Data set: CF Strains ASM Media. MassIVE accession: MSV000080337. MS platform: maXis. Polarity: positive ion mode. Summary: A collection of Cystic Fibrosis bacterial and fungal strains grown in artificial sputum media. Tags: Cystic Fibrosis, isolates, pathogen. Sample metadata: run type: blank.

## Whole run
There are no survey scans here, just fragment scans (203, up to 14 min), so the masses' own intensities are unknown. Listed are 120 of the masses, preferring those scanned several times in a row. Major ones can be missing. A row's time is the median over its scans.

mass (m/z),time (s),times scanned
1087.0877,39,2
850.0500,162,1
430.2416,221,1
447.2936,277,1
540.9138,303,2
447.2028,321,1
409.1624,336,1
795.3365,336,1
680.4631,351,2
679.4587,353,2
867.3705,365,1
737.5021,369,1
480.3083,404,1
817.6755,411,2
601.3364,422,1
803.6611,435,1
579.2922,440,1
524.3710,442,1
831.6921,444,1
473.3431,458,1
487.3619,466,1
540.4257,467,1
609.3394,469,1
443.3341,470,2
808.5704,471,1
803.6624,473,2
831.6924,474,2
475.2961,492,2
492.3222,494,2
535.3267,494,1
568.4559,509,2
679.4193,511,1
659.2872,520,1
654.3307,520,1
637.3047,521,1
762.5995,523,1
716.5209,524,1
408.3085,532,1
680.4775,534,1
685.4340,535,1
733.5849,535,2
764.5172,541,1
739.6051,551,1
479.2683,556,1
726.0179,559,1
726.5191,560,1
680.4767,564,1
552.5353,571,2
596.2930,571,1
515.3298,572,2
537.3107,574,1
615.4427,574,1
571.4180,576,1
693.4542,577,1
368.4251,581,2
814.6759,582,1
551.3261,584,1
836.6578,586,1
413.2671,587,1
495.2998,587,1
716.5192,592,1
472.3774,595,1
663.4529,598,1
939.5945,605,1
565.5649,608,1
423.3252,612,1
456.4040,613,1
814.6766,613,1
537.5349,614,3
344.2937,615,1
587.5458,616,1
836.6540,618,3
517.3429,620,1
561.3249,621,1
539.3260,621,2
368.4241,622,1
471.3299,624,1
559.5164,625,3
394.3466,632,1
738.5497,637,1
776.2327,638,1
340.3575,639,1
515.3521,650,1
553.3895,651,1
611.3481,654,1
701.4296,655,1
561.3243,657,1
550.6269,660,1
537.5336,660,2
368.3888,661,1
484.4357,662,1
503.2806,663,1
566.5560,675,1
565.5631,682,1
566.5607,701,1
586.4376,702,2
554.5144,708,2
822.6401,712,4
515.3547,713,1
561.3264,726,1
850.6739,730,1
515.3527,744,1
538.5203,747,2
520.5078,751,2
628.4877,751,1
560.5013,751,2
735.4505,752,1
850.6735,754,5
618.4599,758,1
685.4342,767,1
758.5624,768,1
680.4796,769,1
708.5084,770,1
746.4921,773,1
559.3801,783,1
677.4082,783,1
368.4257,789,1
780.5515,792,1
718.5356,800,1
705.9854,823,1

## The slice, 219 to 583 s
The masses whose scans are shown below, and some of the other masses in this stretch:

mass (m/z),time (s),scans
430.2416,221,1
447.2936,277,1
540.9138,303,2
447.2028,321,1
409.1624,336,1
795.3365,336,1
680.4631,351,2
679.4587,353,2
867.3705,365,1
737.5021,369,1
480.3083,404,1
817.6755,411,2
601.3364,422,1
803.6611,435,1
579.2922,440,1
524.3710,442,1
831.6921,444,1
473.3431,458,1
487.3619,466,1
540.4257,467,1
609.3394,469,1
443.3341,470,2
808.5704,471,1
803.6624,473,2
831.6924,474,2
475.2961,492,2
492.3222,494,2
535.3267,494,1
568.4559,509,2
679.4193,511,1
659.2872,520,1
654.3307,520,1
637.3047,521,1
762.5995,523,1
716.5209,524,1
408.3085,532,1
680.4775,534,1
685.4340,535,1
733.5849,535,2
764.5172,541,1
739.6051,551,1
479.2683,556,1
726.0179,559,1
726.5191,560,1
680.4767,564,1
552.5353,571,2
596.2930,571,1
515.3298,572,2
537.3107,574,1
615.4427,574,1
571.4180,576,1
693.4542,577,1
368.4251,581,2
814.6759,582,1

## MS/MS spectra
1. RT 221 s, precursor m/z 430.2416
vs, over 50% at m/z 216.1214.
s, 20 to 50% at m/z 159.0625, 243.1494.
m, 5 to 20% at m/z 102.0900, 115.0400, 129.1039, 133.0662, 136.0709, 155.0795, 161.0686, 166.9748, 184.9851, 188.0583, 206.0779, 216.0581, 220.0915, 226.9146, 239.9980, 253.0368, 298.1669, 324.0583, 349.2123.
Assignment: Tentative composition C21H36NO8+. This scan alone may not settle the call. Much of the strong signal is not assigned to this ion.

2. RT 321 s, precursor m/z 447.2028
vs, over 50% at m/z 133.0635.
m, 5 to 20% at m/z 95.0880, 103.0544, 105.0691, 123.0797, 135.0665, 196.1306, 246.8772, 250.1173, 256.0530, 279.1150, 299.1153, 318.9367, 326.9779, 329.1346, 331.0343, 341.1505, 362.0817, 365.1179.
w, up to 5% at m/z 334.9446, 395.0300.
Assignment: Tentative composition C24H31O8+. Estimated probability 0.53.
Peak formulas, by exact mass: 103.0544 C8H7+; 105.0691 C8H9+; 123.0797 C8H11O+; 133.0635 C9H9O+

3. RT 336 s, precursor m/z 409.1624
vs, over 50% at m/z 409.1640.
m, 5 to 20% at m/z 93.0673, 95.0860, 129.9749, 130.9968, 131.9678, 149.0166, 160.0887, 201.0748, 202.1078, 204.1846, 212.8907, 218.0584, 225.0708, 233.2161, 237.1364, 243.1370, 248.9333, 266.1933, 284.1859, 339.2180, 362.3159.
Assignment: Tentative composition C22H26NaO6+. This scan alone may not settle the call.

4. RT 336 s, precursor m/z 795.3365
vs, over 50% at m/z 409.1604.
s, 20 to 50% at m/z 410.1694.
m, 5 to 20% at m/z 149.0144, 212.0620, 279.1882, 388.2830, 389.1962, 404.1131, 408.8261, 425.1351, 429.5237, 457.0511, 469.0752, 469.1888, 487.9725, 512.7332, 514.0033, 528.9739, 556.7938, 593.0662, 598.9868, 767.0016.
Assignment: C44H52NaO12+; most likely C22H26O6 as [2M+Na]+. No structure assigned. Another ion of the same compound would help confirm this. Estimated probability 0.70.
Peak formulas, by exact mass: 457.0511 C23H14NaO9+; 469.1888 C26H29O8+

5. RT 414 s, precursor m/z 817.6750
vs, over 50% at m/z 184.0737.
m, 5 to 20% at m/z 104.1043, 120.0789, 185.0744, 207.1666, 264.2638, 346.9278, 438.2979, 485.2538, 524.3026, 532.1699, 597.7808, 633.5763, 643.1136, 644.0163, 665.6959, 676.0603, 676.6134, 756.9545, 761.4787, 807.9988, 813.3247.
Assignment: Tentative composition C46H94N2O7P+. This scan alone may not settle the call. Estimated probability 0.72.
Peak formulas, by exact mass: 184.0737 C5H15NO4P+

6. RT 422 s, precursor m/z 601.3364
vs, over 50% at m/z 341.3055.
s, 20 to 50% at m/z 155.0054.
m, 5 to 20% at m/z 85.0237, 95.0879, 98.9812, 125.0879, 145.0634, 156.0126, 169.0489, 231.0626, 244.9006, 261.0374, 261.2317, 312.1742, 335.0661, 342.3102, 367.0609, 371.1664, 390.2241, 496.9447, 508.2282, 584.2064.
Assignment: Tentatively the lipid LPI 18:0 (C27H53O12P, [M+H]+). Estimated probability 0.57.
Peak formulas, by exact mass: 169.0489 C8H9O4+; 231.0626 C6H16O7P+; 341.3055 C21H41O3+

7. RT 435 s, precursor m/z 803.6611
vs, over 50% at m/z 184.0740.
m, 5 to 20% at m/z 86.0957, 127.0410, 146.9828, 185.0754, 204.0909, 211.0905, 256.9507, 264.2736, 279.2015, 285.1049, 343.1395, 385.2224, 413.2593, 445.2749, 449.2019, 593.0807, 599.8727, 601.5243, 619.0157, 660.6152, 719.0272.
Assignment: Tentative composition C45H92N2O7P+.

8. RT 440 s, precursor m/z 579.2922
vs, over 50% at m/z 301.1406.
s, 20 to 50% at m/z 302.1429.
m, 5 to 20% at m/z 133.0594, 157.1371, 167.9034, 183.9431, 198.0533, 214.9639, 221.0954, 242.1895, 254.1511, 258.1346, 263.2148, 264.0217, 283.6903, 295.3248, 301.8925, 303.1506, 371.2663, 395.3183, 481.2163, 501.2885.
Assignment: Tentative composition C32H44NaO8+. This scan alone may not settle the call. Estimated probability 0.69.
Peak formulas, by exact mass: 301.1406 C16H22NaO4+; 481.2163 C26H34NaO7+ (C6H10O lost); 501.2885 C29H41O7+ (C3H3NaO lost)

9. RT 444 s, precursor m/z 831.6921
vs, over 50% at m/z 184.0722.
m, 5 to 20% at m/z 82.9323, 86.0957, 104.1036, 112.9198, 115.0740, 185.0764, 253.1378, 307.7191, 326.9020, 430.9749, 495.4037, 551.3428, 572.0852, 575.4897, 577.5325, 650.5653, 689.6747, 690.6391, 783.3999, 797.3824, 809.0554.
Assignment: C47H96N2O7P+; most likely C47H92NO7P as [M+NH4]+. No structure assigned. Estimated probability 0.74.
Peak formulas, by exact mass: 86.0957 C5H12N+; 115.0740 C6H11O2+; 184.0722 C5H15NO4P+; 690.6391 C44H84NO4+

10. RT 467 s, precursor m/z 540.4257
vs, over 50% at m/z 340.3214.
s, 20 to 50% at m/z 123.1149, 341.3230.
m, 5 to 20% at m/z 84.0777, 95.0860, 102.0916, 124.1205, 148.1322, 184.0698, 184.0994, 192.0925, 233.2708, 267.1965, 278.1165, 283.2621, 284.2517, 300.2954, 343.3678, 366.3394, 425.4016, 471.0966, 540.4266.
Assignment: Tentative composition C31H58NO6+. Estimated probability 0.80.
Peak formulas, by exact mass: 95.0860 C7H11+; 102.0916 C5H12NO+; 148.1322 C7H18NO2+; 267.1965 C16H27O3+; 283.2621 C18H35O2+; 340.3214 C21H42NO2+; 366.3394 C23H44NO2+; 540.4266 precursor

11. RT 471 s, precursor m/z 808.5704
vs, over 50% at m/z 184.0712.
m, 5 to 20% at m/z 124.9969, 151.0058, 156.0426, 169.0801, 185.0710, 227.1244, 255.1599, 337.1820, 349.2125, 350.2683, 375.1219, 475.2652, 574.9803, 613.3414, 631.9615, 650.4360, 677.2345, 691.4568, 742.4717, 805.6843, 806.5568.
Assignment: Tentative composition C42H83NO11P+.

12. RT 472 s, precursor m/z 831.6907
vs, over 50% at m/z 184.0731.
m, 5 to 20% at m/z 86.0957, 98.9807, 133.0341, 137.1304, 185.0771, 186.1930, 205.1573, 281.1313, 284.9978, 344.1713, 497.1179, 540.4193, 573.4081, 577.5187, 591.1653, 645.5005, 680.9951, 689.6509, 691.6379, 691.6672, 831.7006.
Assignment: Tentatively the lipid SM 42:1;O3 (C47H95N2O7P, [M+H]+). This scan alone may not settle the call. Estimated probability 0.68.
Peak formulas, by exact mass: 86.0957 C5H12N+; 184.0731 C5H15NO4P+; 205.1573 C14H21O+; 645.5005 C35H70N2O6P+; 831.7006 precursor

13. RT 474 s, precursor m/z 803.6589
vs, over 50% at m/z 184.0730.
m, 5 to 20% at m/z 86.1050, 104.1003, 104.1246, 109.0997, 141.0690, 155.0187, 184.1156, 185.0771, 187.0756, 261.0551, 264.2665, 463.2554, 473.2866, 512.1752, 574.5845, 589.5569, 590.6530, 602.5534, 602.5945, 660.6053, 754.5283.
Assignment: Tentative composition C45H92N2O7P+. This scan alone may not settle the call. Estimated probability 0.72.
Peak formulas, by exact mass: 141.0690 C11H9+; 184.0730 C5H15NO4P+; 187.0756 C12H11O2+; 264.2665 C18H34N+; 589.5569 C39H73O3+; 660.6053 C39H83NO4P+

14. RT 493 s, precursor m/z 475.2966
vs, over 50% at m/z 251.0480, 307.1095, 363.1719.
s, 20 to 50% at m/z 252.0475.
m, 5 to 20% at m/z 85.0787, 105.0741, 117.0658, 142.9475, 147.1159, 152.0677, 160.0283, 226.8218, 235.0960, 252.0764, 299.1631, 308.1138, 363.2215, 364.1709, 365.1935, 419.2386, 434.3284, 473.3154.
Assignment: [M+H]+ of C28H43O4P; best candidate, uncertain: bis(2,4-ditert-butylphenyl) hydrogen phosphate, CC(C)(C)c1ccc(OP(=O)(O)Oc2ccc(C(C)(C)C)cc2C(C)(C)C)c(C(C)(C)C)c1. Estimated probability 0.65.
Peak formulas, by exact mass: 147.1159 C11H15+; 307.1095 C16H20O4P+; 363.1719 C20H28O4P+
Possible structures for C28H43O4P [M+H]+ (probability): bis(2,4-ditert-butylphenyl) hydrogen phosphate, CC(C)(C)c1ccc(OP(=O)(O)Oc2ccc(C(C)(C)C)cc2C(C)(C)C)c(C(C)(C)C)c1 0.65; something else 0.35

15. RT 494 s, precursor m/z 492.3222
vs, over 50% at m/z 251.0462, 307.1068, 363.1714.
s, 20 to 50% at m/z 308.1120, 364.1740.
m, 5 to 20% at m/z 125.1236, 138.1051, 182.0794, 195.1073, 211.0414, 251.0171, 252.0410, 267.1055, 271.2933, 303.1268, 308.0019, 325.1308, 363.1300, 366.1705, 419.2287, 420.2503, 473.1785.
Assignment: Appears at about the same time as scan 14, and the two masses fit one molecule, C28H43O4P, as [M+H]+ there and [M+NH4]+ here. Going by this scan only: Tentative composition C30H42N3O3+. Estimated probability 0.59.
Peak formulas, by exact mass: 307.1068 C18H15N2O3+; 363.1714 C22H23N2O3+; 420.2503 C27H34NO3+ (C3H8N2 lost)

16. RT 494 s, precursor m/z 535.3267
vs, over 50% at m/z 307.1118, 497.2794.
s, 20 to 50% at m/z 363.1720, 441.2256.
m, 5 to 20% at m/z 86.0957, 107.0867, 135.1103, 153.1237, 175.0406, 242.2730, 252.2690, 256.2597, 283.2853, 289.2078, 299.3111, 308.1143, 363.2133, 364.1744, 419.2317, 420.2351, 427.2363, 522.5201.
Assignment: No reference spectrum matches. No formula scored well. Small ions: 107.0867 C8H11+, 86.0957 C5H12N+.

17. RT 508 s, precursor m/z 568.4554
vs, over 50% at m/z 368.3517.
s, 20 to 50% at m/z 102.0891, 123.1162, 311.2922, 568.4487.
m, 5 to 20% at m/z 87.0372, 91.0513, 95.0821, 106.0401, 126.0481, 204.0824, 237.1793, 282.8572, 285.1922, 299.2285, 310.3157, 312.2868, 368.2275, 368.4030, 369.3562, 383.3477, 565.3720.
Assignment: C33H62NO6+; most likely C33H61NO6 as [M+H]+. No structure assigned. This scan alone may not settle the call. Estimated probability 0.79.
Peak formulas, by exact mass: 123.1162 C9H15+; 311.2922 C20H39O2+; 368.3517 C23H46NO2+
Possible structures for C33H61NO6 [M+H]+ (probability): CCCCCCCCCCCCCCCCCC(=O)OCCN1C(C)(C)CC(OC(=O)CCC(=O)O)CC1(C)C (in silico) 0.15; something else 0.85

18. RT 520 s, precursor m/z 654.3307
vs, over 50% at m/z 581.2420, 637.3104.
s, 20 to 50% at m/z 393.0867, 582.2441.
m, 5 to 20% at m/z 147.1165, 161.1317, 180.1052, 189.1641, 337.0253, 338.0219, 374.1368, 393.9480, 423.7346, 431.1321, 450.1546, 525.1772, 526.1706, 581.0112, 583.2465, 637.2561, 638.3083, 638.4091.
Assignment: Tentative composition C33H54NO8P2+. The call may need more than this one scan. Estimated probability 0.65.
Peak formulas, by exact mass: 147.1165 C11H15+; 161.1317 C12H17+; 189.1641 C14H21+; 393.0867 C15H23O8P2+; 525.1772 C25H35O8P2+; 581.2420 C29H43O8P2+ (C4H11N lost); 637.3104 C33H51O8P2+ (NH3 lost)
Possible structures for C33H50O8P2 [M+NH4]+ (probability): CC(C)(C)c1ccc(OP2(=O)OCC3(CO2)COP(=O)(Oc2ccc(C(C)(C)C)cc2C(C)(C)C)OC3)c(C(C)(C)C)c1 0.34; something else 0.66

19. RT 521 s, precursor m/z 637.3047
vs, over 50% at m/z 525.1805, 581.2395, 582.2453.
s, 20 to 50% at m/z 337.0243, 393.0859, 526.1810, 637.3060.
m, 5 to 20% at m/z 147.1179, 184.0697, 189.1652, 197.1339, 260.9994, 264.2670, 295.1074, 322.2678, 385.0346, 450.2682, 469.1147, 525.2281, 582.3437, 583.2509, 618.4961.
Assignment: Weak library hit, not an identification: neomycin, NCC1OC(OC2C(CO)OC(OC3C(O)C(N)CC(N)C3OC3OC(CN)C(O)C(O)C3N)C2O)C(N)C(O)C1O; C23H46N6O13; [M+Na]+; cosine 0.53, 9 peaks. No formula scored well. Losses from the precursor: C4H8 to 581.2395. Small ions: 147.1179 C11H15+.

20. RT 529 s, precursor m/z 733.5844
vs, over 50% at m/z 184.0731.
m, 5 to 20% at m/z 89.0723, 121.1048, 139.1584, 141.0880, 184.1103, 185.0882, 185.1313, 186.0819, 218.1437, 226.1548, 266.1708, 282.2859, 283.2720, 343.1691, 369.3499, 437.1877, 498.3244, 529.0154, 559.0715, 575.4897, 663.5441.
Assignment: Likely the lipid PC O-32:2 (C40H78NO7P, [M+NH4]+). Estimated probability 0.71.
Peak formulas, by exact mass: 89.0723 C3H9N2O+; 184.0731 C5H15NO4P+; 184.1103 C6H19NO3P+; 185.1313 C14H17+; 226.1548 C9H25NO3P+; 663.5441 C36H76N2O6P+ (C4H6O lost)

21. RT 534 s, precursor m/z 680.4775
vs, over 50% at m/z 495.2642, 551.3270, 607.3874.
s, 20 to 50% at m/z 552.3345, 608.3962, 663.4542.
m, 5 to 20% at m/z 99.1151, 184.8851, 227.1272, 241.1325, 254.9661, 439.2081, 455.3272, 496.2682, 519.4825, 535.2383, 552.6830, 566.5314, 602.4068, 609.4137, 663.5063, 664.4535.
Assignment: [M+NH4]+ of C42H63O4P; best candidate, uncertain: Tris(2,4-di-tert-butylphenyl)phosphate, CC(C)(C)c1ccc(OP(=O)(Oc2ccc(C(C)(C)C)cc2C(C)(C)C)Oc2ccc(C(C)(C)C)cc2C(C)(C)C)c(C(C)(C)C)c1. Estimated probability 0.59.
Peak formulas, by exact mass: 495.2642 C30H40O4P+; 551.3270 C34H48O4P+; 607.3874 C38H56O4P+ (C4H11N lost); 663.4542 C42H64O4P+ (NH3 lost); 664.4535 C41H63NO4P+ (CH4 lost)
Possible structures for C42H63O4P [M+NH4]+ (probability): Tris(2,4-di-tert-butylphenyl)phosphate, CC(C)(C)c1ccc(OP(=O)(Oc2ccc(C(C)(C)C)cc2C(C)(C)C)Oc2ccc(C(C)(C)C)cc2C(C)(C)C)c(C(C)(C)C)c1 0.59; something else 0.41

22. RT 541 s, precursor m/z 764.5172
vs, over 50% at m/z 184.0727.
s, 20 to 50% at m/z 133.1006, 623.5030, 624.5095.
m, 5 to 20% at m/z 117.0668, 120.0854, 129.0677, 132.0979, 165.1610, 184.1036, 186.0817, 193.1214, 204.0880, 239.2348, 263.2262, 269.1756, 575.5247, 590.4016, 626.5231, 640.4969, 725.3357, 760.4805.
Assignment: Tentative composition C43H75NO8P+. Estimated probability 0.89. Class: Glycerophospholipids. This scan alone may not settle the call.
Peak formulas, by exact mass: 133.1006 C10H13+; 184.0727 C5H15NO4P+; 193.1214 C12H17O2+; 204.0880 C8H14NO5+; 269.1756 C15H25O4+; 623.5030 C41H67O4+; 624.5095 C37H71NO4P+; 640.4969 C40H66NO5+

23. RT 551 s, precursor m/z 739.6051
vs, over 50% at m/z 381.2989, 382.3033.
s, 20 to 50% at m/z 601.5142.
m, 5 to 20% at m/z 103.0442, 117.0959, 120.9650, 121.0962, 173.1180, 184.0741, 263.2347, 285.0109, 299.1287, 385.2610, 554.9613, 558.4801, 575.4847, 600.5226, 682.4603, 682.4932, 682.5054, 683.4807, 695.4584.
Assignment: Ion formula C42H84NaO8+; adduct and structure open. This scan alone may not settle the call. Estimated probability 0.94.
Peak formulas, by exact mass: 173.1180 C9H17O3+; 263.2347 C16H32NaO+; 385.2610 C21H37O6+; 575.4847 C33H67O7+; 601.5142 C39H69O4+

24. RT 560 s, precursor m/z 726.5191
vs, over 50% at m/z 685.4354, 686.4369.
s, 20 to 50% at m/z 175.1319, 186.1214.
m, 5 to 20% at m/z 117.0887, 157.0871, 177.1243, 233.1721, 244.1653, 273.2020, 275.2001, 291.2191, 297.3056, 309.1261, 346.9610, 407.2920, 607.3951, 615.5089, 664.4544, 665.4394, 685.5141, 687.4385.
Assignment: Tentative composition C39H78KNO6P+. Another ion of the same compound would help confirm this. Much of the strong signal is not assigned to this ion.

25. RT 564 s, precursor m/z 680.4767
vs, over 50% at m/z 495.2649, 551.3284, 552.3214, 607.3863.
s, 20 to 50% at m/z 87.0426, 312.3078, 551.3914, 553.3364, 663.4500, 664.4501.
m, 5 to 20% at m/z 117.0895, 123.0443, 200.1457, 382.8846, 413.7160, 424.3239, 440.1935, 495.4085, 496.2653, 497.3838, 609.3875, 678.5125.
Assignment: Tentative composition C42H67NO4P+. Another ion of the same compound would help confirm this. Estimated probability 0.65.
Peak formulas, by exact mass: 495.2649 C30H40O4P+; 551.3284 C34H48O4P+; 552.3214 C33H47NO4P+; 607.3863 C38H56O4P+ (C4H11N lost); 663.4500 C42H64O4P+ (NH3 lost); 664.4501 C41H63NO4P+ (CH4 lost)

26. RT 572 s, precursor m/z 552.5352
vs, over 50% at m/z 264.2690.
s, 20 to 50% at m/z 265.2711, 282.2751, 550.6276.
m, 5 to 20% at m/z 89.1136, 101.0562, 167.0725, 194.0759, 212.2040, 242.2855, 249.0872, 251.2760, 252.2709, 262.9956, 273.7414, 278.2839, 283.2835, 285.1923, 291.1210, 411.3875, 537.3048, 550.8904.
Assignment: Likely the lipid Cer 35:1;O2 (C35H69NO3, [M+H]+).

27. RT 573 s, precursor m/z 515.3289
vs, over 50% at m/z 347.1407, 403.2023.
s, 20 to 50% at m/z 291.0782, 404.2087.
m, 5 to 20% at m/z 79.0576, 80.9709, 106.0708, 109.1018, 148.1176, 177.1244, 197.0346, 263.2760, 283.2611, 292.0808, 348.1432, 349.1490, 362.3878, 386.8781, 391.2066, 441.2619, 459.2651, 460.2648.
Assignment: C31H48O4P+; most likely C31H47O4P as [M+H]+. No structure assigned. Estimated probability 0.84.
Peak formulas, by exact mass: 109.1018 C8H13+; 197.0346 C9H10O3P+; 291.0782 C15H16O4P+; 347.1407 C19H24O4P+; 391.2066 C22H32O4P+; 403.2023 C23H32O4P+; 459.2651 C27H40O4P+ (C4H8 lost)
Possible structures for C31H47O4P [M+H]+ (probability): CC(=O)CP(=O)(Oc1ccc(C(C)(C)C)cc1C(C)(C)C)Oc1ccc(C(C)(C)C)cc1C(C)(C)C (in silico) 0.06; CC(C)(C)c1cc2c(c(C(C)(C)C)c1)OP(=O)(O)Oc1c(cc(C(C)(C)C)cc1C(C)(C)C)CCC2 0.06; something else 0.88

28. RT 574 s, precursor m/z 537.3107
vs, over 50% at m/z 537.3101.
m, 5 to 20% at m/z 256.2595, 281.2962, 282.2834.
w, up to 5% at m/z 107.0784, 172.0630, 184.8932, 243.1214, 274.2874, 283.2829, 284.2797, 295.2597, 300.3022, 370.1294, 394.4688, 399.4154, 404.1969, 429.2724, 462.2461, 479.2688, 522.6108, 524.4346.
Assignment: Comes out with scan 27, and the two masses fit one molecule, C31H47O4P, as [M+H]+ there and [M+Na]+ here. Without that clue: Tentative composition C33H42N2NaO3+. Another ion of the same compound would help confirm this.

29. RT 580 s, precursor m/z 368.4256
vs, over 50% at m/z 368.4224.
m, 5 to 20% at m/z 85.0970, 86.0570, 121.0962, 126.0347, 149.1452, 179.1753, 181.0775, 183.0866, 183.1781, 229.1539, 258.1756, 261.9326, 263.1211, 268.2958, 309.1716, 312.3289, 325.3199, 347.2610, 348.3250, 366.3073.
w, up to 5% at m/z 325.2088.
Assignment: Tentative composition C25H54N+. This scan alone may not settle the call. Much of the strong signal is not assigned to this ion.

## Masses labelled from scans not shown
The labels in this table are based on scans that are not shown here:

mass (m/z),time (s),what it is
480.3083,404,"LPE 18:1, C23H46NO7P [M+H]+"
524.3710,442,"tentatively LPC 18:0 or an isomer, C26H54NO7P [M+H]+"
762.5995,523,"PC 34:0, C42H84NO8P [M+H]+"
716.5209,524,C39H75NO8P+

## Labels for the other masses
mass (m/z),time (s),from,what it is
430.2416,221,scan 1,tentatively C21H36NO8+ (the spectrum may be mixed)
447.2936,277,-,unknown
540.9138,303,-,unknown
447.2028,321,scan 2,tentatively C24H31O8+
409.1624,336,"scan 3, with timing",probably [M+Na]+ of the molecule that gives 795.3365 (C22H26O6)
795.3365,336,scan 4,probably C22H26O6 [2M+Na]+
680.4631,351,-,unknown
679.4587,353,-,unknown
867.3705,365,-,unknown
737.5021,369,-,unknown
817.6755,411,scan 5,tentatively C46H94N2O7P+
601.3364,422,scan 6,"tentatively LPI 18:0, C27H53O12P [M+H]+"
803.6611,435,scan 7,tentatively C45H92N2O7P+
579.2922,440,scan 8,tentatively C32H44NaO8+
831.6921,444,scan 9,probably C47H92NO7P [M+NH4]+
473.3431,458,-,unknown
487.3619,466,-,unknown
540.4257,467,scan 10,tentatively C31H58NO6+
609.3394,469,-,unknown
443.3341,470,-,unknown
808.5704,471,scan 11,tentatively C42H83NO11P+
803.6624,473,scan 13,tentatively C45H92N2O7P+
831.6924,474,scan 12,"tentatively SM 42:1;O3, C47H95N2O7P [M+H]+"
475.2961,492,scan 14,"tentatively bis(2,4-ditert-butylphenyl) hydrogen phosphate, C28H43O4P [M+H]+, usually a lab contaminant"
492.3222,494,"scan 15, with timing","tentatively C30H42N3O3+, though it may just be [M+NH4]+ of the molecule that gives 475.2961 (C28H43O4P), usually a lab contaminant"
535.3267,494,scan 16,unknown
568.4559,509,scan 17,probably C33H61NO6 [M+H]+
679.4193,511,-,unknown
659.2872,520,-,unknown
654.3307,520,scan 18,tentatively C33H54NO8P2+
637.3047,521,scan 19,unknown
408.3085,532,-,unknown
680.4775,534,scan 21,"tentatively Tris(2,4-di-tert-butylphenyl)phosphate, C42H63O4P [M+NH4]+, usually a lab contaminant"
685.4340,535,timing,"probably [M+Na]+ of the molecule that gives 680.4775 (tentatively Tris(2,4-di-tert-butylphenyl)phosphate), usually a lab contaminant"
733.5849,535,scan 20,"likely PC O-32:2, C40H78NO7P [M+NH4]+"
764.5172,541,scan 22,tentatively C43H75NO8P+
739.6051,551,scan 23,probably C42H84NaO8+
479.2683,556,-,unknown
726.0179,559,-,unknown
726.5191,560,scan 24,tentatively C39H78KNO6P+ (the spectrum may be mixed)
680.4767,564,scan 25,tentatively C42H67NO4P+
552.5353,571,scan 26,"likely Cer 35:1;O2, C35H69NO3 [M+H]+"
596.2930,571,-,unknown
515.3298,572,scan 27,probably C31H47O4P [M+H]+
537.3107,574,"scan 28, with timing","tentatively C33H42N2NaO3+, though it may just be [M+Na]+ of the molecule that gives 515.3298 (C31H47O4P)"
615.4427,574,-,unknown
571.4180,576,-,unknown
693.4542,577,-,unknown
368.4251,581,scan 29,tentatively C25H54N+ (the spectrum may be mixed)
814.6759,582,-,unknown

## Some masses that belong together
- At 336 s, 2 masses probably come from one molecule, C22H26O6: 795.3365 [2M+Na]+ and 409.1624 [M+Na]+.
- At 534 s, 2 masses probably come from one molecule, tentatively Tris(2,4-di-tert-butylphenyl)phosphate (C42H63O4P), usually a lab contaminant: 680.4775 [M+NH4]+ and 685.4340 [M+Na]+.